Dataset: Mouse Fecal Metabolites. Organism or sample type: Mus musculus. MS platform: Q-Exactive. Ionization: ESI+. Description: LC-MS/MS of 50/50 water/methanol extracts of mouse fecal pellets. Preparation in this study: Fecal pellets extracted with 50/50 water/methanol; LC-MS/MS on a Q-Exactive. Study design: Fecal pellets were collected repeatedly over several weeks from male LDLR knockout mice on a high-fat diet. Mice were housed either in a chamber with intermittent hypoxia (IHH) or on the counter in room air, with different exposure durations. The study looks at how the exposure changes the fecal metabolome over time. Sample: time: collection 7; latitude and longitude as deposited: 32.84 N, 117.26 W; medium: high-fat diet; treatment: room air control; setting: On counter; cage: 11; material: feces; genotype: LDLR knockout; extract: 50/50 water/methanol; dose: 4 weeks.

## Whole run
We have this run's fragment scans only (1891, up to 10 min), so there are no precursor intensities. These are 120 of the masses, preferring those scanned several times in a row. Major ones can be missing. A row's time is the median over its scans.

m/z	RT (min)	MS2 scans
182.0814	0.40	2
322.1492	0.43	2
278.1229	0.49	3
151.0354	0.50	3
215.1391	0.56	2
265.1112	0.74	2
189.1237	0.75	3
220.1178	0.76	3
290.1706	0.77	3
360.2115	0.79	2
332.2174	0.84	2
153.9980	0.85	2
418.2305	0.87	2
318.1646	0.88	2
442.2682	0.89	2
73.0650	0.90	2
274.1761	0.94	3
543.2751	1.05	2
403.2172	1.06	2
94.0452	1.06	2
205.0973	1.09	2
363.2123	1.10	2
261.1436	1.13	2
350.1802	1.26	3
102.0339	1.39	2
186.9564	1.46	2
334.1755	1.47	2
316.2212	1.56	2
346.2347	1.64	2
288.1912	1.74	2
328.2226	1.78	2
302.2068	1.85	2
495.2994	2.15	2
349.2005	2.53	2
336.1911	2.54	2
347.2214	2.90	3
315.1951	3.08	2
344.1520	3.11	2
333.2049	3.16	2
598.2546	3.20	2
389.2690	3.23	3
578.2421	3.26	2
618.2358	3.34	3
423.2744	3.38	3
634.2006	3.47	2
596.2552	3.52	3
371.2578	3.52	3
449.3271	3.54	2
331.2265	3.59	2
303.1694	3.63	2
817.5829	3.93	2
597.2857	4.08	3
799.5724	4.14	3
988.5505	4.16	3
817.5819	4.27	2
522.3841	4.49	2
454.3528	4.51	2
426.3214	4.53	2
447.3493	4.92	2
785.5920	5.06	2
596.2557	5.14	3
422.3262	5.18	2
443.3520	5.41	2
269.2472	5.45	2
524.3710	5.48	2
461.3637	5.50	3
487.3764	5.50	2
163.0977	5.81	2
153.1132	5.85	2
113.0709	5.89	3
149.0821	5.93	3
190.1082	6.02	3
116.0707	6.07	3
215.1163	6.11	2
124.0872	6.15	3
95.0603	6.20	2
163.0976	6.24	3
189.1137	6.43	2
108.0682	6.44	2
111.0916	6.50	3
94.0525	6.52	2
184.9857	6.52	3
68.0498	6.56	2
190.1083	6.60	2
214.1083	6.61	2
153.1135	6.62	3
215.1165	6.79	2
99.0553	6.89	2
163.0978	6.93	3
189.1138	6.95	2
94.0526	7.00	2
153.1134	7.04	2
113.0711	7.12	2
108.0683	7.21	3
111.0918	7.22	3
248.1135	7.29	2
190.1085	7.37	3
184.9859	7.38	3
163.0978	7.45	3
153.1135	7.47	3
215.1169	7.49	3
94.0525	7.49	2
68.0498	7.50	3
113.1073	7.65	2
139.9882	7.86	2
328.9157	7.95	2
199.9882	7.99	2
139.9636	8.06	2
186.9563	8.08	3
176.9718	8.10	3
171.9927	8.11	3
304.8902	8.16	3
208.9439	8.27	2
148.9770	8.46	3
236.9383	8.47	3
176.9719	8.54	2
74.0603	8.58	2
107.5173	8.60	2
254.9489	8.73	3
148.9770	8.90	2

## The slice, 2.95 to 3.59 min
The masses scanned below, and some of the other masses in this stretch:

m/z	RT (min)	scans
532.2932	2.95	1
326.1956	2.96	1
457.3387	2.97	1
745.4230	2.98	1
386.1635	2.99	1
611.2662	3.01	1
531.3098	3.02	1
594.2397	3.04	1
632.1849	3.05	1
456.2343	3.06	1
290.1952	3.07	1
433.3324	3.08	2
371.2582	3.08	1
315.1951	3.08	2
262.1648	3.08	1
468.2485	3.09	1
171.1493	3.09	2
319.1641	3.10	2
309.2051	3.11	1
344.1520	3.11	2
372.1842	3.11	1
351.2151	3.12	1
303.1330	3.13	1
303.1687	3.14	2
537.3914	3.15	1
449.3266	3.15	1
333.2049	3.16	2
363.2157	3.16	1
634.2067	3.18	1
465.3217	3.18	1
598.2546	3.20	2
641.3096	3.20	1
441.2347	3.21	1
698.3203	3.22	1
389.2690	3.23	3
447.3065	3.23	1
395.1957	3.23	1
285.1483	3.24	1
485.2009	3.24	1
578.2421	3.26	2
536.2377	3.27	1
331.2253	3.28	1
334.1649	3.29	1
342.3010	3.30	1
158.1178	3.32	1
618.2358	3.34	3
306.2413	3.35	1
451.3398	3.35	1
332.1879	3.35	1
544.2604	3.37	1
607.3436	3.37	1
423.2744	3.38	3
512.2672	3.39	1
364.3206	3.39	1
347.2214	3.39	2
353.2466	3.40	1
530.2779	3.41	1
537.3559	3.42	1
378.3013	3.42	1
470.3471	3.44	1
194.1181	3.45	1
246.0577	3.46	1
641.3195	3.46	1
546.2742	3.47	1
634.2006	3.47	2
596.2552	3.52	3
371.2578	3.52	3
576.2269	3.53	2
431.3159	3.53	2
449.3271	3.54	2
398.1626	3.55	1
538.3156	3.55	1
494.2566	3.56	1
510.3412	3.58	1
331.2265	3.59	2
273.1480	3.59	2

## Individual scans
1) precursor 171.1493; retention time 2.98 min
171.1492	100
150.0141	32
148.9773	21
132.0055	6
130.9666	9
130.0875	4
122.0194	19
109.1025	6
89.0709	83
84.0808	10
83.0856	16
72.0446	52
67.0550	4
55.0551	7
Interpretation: Tentatively 3-Cyclohexyl-1,1-dimethylurea, CN(C)C(=O)NC1CCCCC1 (C9H18N2O, [M+H]+). (p = 0.62).
Ranked candidates for C9H18N2O [M+H]+: 3-Cyclohexyl-1,1-dimethylurea, CN(C)C(=O)NC1CCCCC1, p=0.62 | other, p=0.38
Assigned peaks: 55.0551 C4H7+ | 67.0550 C5H7+ | 72.0446 C3H6NO+ (C6H13N lost) | 83.0856 C6H11+ (C3H8N2O lost) | 84.0808 C5H10N+ (C4H9NO lost) | 89.0709 C3H9N2O+ (C6H10 lost) | 171.1492 precursor

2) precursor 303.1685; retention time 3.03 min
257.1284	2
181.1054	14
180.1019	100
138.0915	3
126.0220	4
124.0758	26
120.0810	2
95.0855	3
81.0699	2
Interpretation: Best ion formula, uncertain: C17H23N2O3+. (p = 0.53).
Assigned peaks: 124.0758 C7H10NO+ | 180.1019 C10H14NO2+

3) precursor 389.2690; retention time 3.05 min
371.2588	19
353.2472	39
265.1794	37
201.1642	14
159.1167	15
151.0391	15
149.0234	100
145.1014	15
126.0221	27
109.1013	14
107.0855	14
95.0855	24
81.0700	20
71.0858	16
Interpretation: Ion formula C24H37O4+; adduct and structure open. (p = 0.99).
Assigned peaks: 71.0858 C5H11+ | 81.0700 C6H9+ | 95.0855 C7H11+ | 107.0855 C8H11+ | 109.1013 C8H13+ | 145.1014 C11H13+ | 149.0234 C8H5O3+ | 151.0391 C8H7O3+ | 159.1167 C12H15+ | 201.1642 C15H21+ | 265.1794 C16H25O3+ | 353.2472 C24H33O2+ (2 H2O lost) | 371.2588 C24H35O3+ (H2O lost)

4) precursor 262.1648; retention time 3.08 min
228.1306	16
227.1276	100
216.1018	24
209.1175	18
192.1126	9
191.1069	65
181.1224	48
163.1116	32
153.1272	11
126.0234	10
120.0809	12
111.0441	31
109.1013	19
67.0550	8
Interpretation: Likely formula C12H20O5 ([M+NH4]+, ion C12H24NO5+). (p = 0.98).
Assigned peaks: 67.0550 C5H7+ | 109.1013 C8H13+ | 111.0441 C6H7O2+ | 153.1272 C10H17O+ | 163.1116 C11H15O+ | 181.1224 C11H17O2+ | 191.1069 C12H15O2+ | 209.1175 C12H17O3+ (2 H2O + NH3 lost) | 227.1276 C12H19O4+ (H2O + NH3 lost)

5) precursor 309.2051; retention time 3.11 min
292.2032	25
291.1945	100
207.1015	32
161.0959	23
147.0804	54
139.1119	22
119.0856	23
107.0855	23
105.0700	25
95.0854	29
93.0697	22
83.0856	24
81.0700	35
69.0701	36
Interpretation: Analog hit: FA 18:2;O3 | [M+H-2H2O]+ | delta +15.9949 | +O. 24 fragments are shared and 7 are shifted. Ion formula C18H29O4+. The link is tentative.
Assigned peaks: 69.0701 C5H9+ | 81.0700 C6H9+ | 83.0856 C6H11+ | 93.0697 C7H9+ | 95.0854 C7H11+ | 105.0700 C8H9+ | 107.0855 C8H11+ | 119.0856 C9H11+ | 139.1119 C9H15O+ | 147.0804 C10H11O+ | 161.0959 C11H13O+ | 291.1945 C18H27O3+ (H2O lost)

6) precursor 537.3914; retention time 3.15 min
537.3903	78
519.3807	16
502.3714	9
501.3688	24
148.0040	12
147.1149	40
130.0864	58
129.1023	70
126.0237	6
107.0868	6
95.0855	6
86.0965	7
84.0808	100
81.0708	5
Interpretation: Likely formula C30H52N2O6 ([M+H]+, ion C30H53N2O6+). (p = 0.98). Class: Steroids and steroid derivatives.
Ranked candidates for C30H52N2O6 [M+H]+: Lys-bMCA, CC(CCC(=O)NC(CCCCN)C(=O)O)C1CCC2C3C(O)C(O)C4CC(O)CCC4(C)C3CCC12C (in silico), p=0.07 | Lys-CA, CC(CCC(=O)NC(CCCCN)C(=O)O)C1CCC2C3C(O)CC4CC(O)CCC4(C)C3CC(O)C12C, p=0.05 | other, p=0.88
Assigned peaks: 81.0708 C6H9+ | 84.0808 C5H10N+ | 86.0965 C5H12N+ | 95.0855 C7H11+ | 107.0868 C8H11+ | 129.1023 C6H13N2O+ | 130.0864 C6H12NO2+ | 501.3688 C30H49N2O4+ (2 H2O lost) | 519.3807 C30H51N2O5+ (H2O lost) | 537.3903 precursor

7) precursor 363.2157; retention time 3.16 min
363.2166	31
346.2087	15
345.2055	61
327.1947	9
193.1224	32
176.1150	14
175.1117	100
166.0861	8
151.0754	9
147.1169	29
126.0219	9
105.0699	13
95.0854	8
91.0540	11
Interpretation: Ion formula C21H31O5+; adduct and structure open. (p = 1.00).
Assigned peaks: 91.0540 C7H7+ | 95.0854 C7H11+ | 105.0699 C8H9+ | 147.1169 C11H15+ | 151.0754 C9H11O2+ | 175.1117 C12H15O+ | 193.1224 C12H17O2+ | 327.1947 C21H27O3+ (2 H2O lost) | 345.2055 C21H29O4+ (H2O lost) | 363.2166 precursor

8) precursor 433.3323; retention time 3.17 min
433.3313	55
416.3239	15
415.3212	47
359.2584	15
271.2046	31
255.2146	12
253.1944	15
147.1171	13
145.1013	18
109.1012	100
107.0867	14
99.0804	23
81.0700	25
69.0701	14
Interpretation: Ion formula C27H45O4+; adduct and structure open. (p = 1.00).
Assigned peaks: 69.0701 C5H9+ | 81.0700 C6H9+ | 99.0804 C6H11O+ | 107.0867 C8H11+ | 109.1012 C8H13+ | 145.1013 C11H13+ | 147.1171 C11H15+ | 271.2046 C19H27O+ | 359.2584 C23H35O3+ (C4H10O lost) | 415.3212 C27H43O3+ (H2O lost) | 433.3313 precursor

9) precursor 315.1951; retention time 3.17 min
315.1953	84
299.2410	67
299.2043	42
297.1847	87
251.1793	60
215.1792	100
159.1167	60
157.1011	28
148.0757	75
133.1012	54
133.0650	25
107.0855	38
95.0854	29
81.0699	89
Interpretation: Ion formula C20H27O3+; adduct and structure open. (p = 1.00).
Assigned peaks: 81.0699 C6H9+ | 95.0854 C7H11+ | 107.0855 C8H11+ | 133.0650 C9H9O+ | 133.1012 C10H13+ | 157.1011 C12H13+ | 159.1167 C12H15+ | 215.1792 C16H23+ | 251.1793 C19H23+ (CH2O2 + H2O lost) | 297.1847 C20H25O2+ (H2O lost) | 315.1953 precursor

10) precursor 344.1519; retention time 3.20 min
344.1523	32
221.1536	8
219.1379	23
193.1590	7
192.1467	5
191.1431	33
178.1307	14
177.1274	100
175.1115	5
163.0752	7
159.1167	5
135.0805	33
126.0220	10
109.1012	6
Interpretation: Likely formula C16H25NO5S ([M+H]+, ion C16H26NO5S+). (p = 0.75).
Assigned peaks: 109.1012 C8H13+ | 126.0220 C2H8NO3S+ | 135.0805 C9H11O+ | 159.1167 C12H15+ | 163.0752 C10H11O2+ | 175.1115 C12H15O+ | 177.1274 C12H17O+ | 191.1431 C13H19O+ | 193.1590 C13H21O+ | 219.1379 C14H19O2+ | 221.1536 C14H21O2+ | 344.1523 precursor

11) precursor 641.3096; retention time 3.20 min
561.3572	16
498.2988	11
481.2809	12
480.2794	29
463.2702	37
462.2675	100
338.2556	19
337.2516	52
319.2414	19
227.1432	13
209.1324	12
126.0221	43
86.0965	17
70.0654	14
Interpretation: Fragments with one fitting formula: 86.0965 C5H12N+, 70.0654 C4H8N+. No confident formula. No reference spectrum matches.

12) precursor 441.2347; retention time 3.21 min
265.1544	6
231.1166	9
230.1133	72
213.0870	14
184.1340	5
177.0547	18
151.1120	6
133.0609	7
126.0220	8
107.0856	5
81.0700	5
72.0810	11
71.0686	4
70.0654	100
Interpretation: Likely formula C20H32N4O7 ([M+H]+, ion C20H33N4O7+). (p = 0.81).
Assigned peaks: 70.0654 C4H8N+ | 72.0810 C4H10N+ | 81.0700 C6H9+ | 107.0856 C8H11+ | 133.0609 C4H9N2O3+ | 151.1120 C10H15O+ | 177.0547 C10H9O3+ | 184.1340 C10H18NO2+ | 213.0870 C9H13N2O4+ | 230.1133 C9H16N3O4+ | 265.1544 C14H21N2O3+

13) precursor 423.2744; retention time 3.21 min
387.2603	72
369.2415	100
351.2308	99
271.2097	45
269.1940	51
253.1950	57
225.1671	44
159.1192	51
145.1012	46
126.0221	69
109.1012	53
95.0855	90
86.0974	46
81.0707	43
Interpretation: Losses from the precursor: 3 H2O to 369.2415. Fragments with one fitting formula: 145.1012 C11H13+, 109.1012 C8H13+, 95.0855 C7H11+, 86.0974 C5H12N+, 81.0707 C6H9+. No confident formula. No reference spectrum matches.

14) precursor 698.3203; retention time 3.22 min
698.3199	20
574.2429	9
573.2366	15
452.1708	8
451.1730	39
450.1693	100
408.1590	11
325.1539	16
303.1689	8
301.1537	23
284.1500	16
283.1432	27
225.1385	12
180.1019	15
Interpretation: Likely formula C35H47N5O8S ([M+H]+, ion C35H48N5O8S+). (p = 0.85). Class: Tetrapyrroles and derivatives.
Assigned peaks: 180.1019 C10H14NO2+ | 408.1590 C19H26N3O5S+ | 573.2366 C28H37N4O7S+ | 698.3199 precursor

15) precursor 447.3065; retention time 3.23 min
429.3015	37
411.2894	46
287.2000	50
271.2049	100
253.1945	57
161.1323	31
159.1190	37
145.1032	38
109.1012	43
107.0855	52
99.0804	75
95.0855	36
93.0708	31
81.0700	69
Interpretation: Fragments with one fitting formula: 161.1323 C12H17+, 109.1012 C8H13+, 107.0855 C8H11+, 95.0855 C7H11+, 93.0708 C7H9+, 81.0700 C6H9+. No confident formula. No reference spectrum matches.

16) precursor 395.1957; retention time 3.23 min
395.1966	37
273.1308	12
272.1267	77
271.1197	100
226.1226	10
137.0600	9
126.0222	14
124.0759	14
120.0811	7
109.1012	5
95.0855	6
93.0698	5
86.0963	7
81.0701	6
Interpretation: Best ion formula, uncertain: C23H27N2O4+. (p = 0.81).
Assigned peaks: 81.0701 C6H9+ | 86.0963 C5H12N+ | 93.0698 C7H9+ | 95.0855 C7H11+ | 109.1012 C8H13+ | 120.0811 C8H10N+ | 124.0759 C7H10NO+ | 137.0600 C8H9O2+ | 226.1226 C15H16NO+ | 271.1197 C16H17NO3+• | 272.1267 C16H18NO3+ | 395.1966 precursor

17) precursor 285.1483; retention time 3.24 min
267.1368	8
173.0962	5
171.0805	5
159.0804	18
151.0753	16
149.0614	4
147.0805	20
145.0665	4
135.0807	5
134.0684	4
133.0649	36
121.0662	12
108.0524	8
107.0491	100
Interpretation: Enterodiol, C18H22O4, [M+H-H2O]+, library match (level 2). SMILES OCC(Cc1cccc(O)c1)C(CO)Cc1cccc(O)c1. (Lignans, neolignans and related compounds / Dibenzylbutane lignans).
Assigned peaks: 107.0491 C7H7O+ (piece *Cc1cccc(O)c1) | 133.0649 C9H9O+ | 135.0807 C9H11O+ | 147.0805 C10H11O+ | 159.0804 C11H11O+ | 173.0962 C12H13O+ | 267.1368 C18H19O2+ (H2O lost)

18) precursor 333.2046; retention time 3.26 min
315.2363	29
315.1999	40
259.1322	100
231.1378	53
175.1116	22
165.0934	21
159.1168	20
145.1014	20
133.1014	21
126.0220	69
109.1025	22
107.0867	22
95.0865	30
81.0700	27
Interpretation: Likely formula C20H28O4 ([M+H]+, ion C20H29O4+).

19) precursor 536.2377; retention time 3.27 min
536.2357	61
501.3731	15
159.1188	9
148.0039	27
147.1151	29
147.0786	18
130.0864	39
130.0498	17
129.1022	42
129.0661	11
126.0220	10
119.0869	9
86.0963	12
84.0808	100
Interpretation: Fragments with one fitting formula: 130.0498 C5H8NO3+, 86.0963 C5H12N+, 84.0808 C5H10N+. No confident formula. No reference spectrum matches.

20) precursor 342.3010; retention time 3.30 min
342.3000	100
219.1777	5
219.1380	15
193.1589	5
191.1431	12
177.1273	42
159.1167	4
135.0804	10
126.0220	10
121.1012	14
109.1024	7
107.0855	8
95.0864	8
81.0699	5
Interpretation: Best ion formula, uncertain: C20H40NO3+. (p = 0.73).
Assigned peaks: 81.0699 C6H9+ | 95.0864 C7H11+ | 107.0855 C8H11+ | 109.1024 C8H13+ | 121.1012 C9H13+ | 135.0804 C9H11O+ | 159.1167 C12H15+ | 177.1273 C12H17O+ | 342.3000 precursor

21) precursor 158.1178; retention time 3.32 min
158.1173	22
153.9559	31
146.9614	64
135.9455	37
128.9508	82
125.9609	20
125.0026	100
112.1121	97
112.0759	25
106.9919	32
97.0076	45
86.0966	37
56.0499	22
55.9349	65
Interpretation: Ion formula C8H16NO2+; adduct and structure open. A better scan would help confirm this. Some main peaks are unassigned, so the spectrum may be mixed.

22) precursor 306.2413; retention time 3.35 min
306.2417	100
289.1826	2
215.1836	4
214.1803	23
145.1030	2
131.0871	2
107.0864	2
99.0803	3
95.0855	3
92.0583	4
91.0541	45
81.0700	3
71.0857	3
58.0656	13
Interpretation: Likely formula C19H32NO2 ([M]+, ion C19H32NO2+). (p = 0.94). Class: Benzene and substituted derivatives.
Ranked candidates for C19H32NO2 [M]+: C[N+](C)(CCCCCCCCCC(=O)O)Cc1ccccc1 (in silico), p=0.21 | other, p=0.79
Assigned peaks: 58.0656 C3H8N+ | 71.0857 C5H11+ | 81.0700 C6H9+ | 91.0541 C7H7+ | 95.0855 C7H11+ | 99.0803 C6H11O+ | 107.0864 C8H11+ | 214.1803 C12H24NO2+ (C7H8 lost) | 306.2417 precursor

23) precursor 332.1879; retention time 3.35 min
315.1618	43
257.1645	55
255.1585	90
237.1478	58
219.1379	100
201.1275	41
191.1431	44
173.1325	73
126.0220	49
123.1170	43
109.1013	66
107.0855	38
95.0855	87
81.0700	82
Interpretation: Best ion formula, uncertain: C16H30NO4S+. A better scan would help confirm this. (p = 0.87).
Assigned peaks: 81.0700 C6H9+ | 95.0855 C7H11+ | 107.0855 C8H11+ | 109.1013 C8H13+ | 123.1170 C9H15+ | 173.1325 C13H17+ | 191.1431 C13H19O+ | 201.1275 C14H17O+ | 219.1379 C14H19O2+ | 237.1478 C14H21O3+ | 255.1585 C14H23O4+ (C2H7NS lost) | 315.1618 C16H27O4S+ (NH3 lost)

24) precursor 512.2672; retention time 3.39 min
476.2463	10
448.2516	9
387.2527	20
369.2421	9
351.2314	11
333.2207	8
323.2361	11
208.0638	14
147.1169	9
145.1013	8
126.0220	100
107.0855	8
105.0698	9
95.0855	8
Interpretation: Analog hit: taurohyocholic acid | CC(CCC(=O)NCCS(=O)(=O)O)C1CCC2C3C(O)C(O)C4CC(O)CCC4(C)C3CCC12C | [M+H-2H2O]+ | delta +31.9898 | +O2. (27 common, 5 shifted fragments) That gives C26H42NO7S+. Likely change: two more oxygens. Treat the relationship as a lead only.
Assigned peaks: 95.0855 C7H11+ | 105.0698 C8H9+ | 107.0855 C8H11+ | 126.0220 C2H8NO3S+ | 145.1013 C11H13+ | 147.1169 C11H15+ | 208.0638 C7H14NO4S+ | 351.2314 C24H31O2+ | 369.2421 C24H33O3+ | 387.2527 C24H35O4+

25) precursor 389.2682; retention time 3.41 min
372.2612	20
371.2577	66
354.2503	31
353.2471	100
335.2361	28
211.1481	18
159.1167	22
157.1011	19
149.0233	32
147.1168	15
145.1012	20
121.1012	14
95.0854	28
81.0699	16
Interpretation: Ion formula C24H37O4+; adduct and structure open. (p = 1.00). Class: Steroids and steroid derivatives.
Assigned peaks: 81.0699 C6H9+ | 95.0854 C7H11+ | 121.1012 C9H13+ | 145.1012 C11H13+ | 147.1168 C11H15+ | 149.0233 C8H5O3+ | 157.1011 C12H13+ | 159.1167 C12H15+ | 211.1481 C16H19+ | 335.2361 C24H31O+ (3 H2O lost) | 353.2471 C24H33O2+ (2 H2O lost) | 371.2577 C24H35O3+ (H2O lost)

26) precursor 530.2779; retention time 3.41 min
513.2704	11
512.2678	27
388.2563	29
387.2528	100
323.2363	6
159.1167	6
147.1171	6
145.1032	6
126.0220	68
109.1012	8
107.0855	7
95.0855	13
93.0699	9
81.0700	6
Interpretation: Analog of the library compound (CC(CCC(=O)NCCS(=O)(=O)O)C1CCC2C3C=CC4CC(=O)CCC4(C)C3CC(O)C12C); mass difference +34.0055, +H2O2. 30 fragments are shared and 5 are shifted. Formula C26H43NO8S, [M+H]+. The scaffold is a hypothesis.
Assigned peaks: 81.0700 C6H9+ | 93.0699 C7H9+ | 95.0855 C7H11+ | 107.0855 C8H11+ | 109.1012 C8H13+ | 126.0220 C2H8NO3S+ | 147.1171 C11H15+ | 159.1167 C12H15+ | 387.2528 C24H35O4+ | 512.2678 C26H42NO7S+ (H2O lost)

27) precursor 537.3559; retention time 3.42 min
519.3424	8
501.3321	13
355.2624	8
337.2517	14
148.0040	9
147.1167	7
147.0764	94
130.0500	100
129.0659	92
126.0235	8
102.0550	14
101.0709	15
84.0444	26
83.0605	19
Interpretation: Level 2: Gln-CA | C29H48N2O7 | [M+H]+ | CC(CCC(=O)NC(CCC(N)=O)C(=O)O)C1CCC2C3C(O)CC4CC(O)CCC4(C)C3CC(O)C12C The isomer Gln-aMCA (CC(CCC(=O)NC(CCC(N)=O)C(=O)O)C1CCC2C3C(O)C(O)C4CC(O)CCC4(C)C3CCC12C) fits about as well.
Assigned peaks: 83.0605 C4H7N2+ | 84.0444 C4H6NO+ | 101.0709 C4H9N2O+ | 102.0550 C4H8NO2+ | 129.0659 C5H9N2O2+ | 130.0500 C5H8NO3+ | 147.0764 C5H11N2O3+ | 147.1167 C11H15+ | 355.2624 C24H35O2+ | 501.3321 C29H45N2O5+ (2 H2O lost) | 519.3424 C29H47N2O6+ (H2O lost)

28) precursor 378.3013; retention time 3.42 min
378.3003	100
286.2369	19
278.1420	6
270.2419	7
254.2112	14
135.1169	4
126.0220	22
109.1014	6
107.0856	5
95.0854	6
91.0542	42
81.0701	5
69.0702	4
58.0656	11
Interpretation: Ion formula C23H40NO3+; adduct and structure open. (p = 0.96).
Assigned peaks: 58.0656 C3H8N+ | 69.0702 C5H9+ | 81.0701 C6H9+ | 91.0542 C7H7+ | 95.0854 C7H11+ | 107.0856 C8H11+ | 109.1014 C8H13+ | 135.1169 C10H15+ | 254.2112 C15H28NO2+ | 270.2419 C16H32NO2+ | 286.2369 C16H32NO3+ (C7H8 lost) | 378.3003 precursor

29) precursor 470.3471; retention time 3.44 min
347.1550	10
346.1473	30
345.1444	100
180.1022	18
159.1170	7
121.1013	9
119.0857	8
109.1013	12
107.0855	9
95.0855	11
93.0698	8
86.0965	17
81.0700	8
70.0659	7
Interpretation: Best ion formula, uncertain: C26H48NO6+. A better scan would help confirm this. Some main peaks are unassigned, so the spectrum may be mixed.

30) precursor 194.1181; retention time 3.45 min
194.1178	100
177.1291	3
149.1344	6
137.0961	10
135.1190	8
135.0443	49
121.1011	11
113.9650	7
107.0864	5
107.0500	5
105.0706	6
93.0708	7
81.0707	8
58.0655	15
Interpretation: Ion formula C11H16NO2+; adduct and structure open. (p = 1.00).
Assigned peaks: 58.0655 C3H8N+ | 81.0707 C6H9+ | 93.0708 C7H9+ | 105.0706 C8H9+ (C3H7NO2 lost) | 107.0500 C7H7O+ (C4H9NO lost) | 107.0864 C8H11+ (C3H5NO2 lost) | 121.1011 C9H13+ (C2H3NO2 lost) | 135.0443 C8H7O2+ (C3H9N lost) | 137.0961 C9H13O+ (C2H3NO lost) | 194.1178 precursor

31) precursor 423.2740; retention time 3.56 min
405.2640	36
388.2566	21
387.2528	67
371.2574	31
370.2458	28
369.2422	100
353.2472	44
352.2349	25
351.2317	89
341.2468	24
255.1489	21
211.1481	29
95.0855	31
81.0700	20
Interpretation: Likely formula C24H38O6 ([M+H]+, ion C24H39O6+). (p = 0.97).
Ranked candidates for C24H38O6 [M+H]+: CC(CCC(=O)O)C1CCC2C3C(O)CC4CC(O)CCC4(C)C3C(=O)C(O)C12C, p=0.23 | CC(CCC(=O)O)C1CCC2C3C(=O)C(O)C4CC(O)CCC4(C)C3CC(O)C12C, p=0.14 | CC(CCC(=O)O)C1CCC2C3C(O)CC4CC(O)CCC4(C)C3(O)CC(=O)C12C, p=0.04 | other, p=0.59
Assigned peaks: 81.0700 C6H9+ | 95.0855 C7H11+ | 211.1481 C16H19+ | 341.2468 C23H33O2+ | 351.2317 C24H31O2+ | 369.2422 C24H33O3+ (3 H2O lost) | 387.2528 C24H35O4+ (2 H2O lost) | 405.2640 C24H37O5+ (H2O lost)

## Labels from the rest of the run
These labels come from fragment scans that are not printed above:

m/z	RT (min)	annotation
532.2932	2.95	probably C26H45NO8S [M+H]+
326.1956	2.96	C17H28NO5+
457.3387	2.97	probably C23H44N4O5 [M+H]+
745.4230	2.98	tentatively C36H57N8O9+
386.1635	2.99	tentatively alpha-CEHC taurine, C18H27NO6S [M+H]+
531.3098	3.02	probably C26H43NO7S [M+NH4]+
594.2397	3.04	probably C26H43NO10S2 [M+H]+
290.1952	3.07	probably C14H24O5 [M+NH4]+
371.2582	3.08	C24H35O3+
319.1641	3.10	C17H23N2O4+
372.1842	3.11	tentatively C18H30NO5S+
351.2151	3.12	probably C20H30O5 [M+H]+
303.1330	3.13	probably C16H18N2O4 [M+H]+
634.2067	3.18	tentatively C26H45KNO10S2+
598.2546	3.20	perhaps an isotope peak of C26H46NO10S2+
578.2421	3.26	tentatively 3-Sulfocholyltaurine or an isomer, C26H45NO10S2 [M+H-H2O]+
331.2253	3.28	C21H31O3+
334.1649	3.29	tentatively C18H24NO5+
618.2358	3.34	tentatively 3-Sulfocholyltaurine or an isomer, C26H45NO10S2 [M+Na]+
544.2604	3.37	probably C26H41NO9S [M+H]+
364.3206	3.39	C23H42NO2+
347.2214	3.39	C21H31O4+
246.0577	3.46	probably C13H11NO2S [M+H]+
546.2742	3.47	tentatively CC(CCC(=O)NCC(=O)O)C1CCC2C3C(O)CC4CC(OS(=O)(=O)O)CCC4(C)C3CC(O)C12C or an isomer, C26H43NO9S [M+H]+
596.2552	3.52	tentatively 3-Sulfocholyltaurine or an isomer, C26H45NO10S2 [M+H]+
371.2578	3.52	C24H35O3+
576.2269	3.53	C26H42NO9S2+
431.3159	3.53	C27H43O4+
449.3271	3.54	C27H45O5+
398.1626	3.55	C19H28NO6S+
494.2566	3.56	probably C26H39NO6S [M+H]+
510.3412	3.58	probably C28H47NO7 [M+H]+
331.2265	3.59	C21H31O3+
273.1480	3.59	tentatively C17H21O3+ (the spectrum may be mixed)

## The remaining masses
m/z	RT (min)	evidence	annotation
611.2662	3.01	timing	probably [M+NH4]+ of the molecule that gives 594.2397 (C26H43NO10S2)
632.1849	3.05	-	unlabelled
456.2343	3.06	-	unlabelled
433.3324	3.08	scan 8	C27H45O4+
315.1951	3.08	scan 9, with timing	probably [M+H-2H2O]+ of the molecule that gives 351.2151 (C20H30O5)
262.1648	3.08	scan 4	probably C12H20O5 [M+NH4]+
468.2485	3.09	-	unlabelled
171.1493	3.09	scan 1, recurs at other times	tentatively 3-Cyclohexyl-1,1-dimethylurea, C9H18N2O [M+H]+ (perhaps background, or a peak's tail)
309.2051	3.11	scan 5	C18H29O4+
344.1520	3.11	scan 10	probably C16H25NO5S [M+H]+
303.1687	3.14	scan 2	tentatively C17H23N2O3+
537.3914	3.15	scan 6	probably C30H52N2O6 [M+H]+
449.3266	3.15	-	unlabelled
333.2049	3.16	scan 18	probably C20H28O4 [M+H]+
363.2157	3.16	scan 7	C21H31O5+
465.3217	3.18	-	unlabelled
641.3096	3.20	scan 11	unlabelled
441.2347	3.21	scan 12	probably C20H32N4O7 [M+H]+
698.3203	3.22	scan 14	probably C35H47N5O8S [M+H]+
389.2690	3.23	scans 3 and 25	C24H37O4+
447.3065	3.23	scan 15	unlabelled
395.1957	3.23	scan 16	tentatively C23H27N2O4+
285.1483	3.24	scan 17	putatively Enterodiol, C18H22O4 [M+H-H2O]+
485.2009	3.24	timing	probably [M+2Na-H]+ of the molecule that gives 441.2347 (C20H32N4O7)
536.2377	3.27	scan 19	unlabelled
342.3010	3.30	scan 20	tentatively C20H40NO3+
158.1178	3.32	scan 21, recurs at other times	probably C8H16NO2+ (the spectrum may be mixed) (perhaps background, or a peak's tail)
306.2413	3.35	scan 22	probably C19H32NO2 [M]+
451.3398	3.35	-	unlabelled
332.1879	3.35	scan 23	tentatively C16H30NO4S+
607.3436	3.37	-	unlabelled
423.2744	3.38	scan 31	probably C24H38O6 [M+H]+
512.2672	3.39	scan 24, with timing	probably [M+H-H2O]+ of the molecule that gives 530.2779 (C26H43NO8S)
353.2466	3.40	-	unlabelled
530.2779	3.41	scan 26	probably C26H43NO8S [M+H]+
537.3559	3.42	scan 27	putatively Gln-CA or an isomer, C29H48N2O7 [M+H]+
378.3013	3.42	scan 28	C23H40NO3+
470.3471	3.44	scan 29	tentatively C26H48NO6+ (the spectrum may be mixed)
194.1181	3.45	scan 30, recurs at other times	C11H16NO2+ (perhaps background, or a peak's tail)
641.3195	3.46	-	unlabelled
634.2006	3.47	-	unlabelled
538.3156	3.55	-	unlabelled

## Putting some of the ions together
- At 3.04 min, 2 masses probably come from one molecule, C26H43NO10S2: 594.2397 [M+H]+ and 611.2662 [M+NH4]+.
- At 3.12 min, 2 masses probably come from one molecule, C20H30O5: 351.2151 [M+H]+ and 315.1951 [M+H-2H2O]+.
- At 3.21 min, 2 masses probably come from one molecule, C20H32N4O7: 441.2347 [M+H]+ and 485.2009 [M+2Na-H]+.
- At 3.41 min, 2 masses probably come from one molecule, C26H43NO8S: 530.2779 [M+H]+ and 512.2672 [M+H-H2O]+.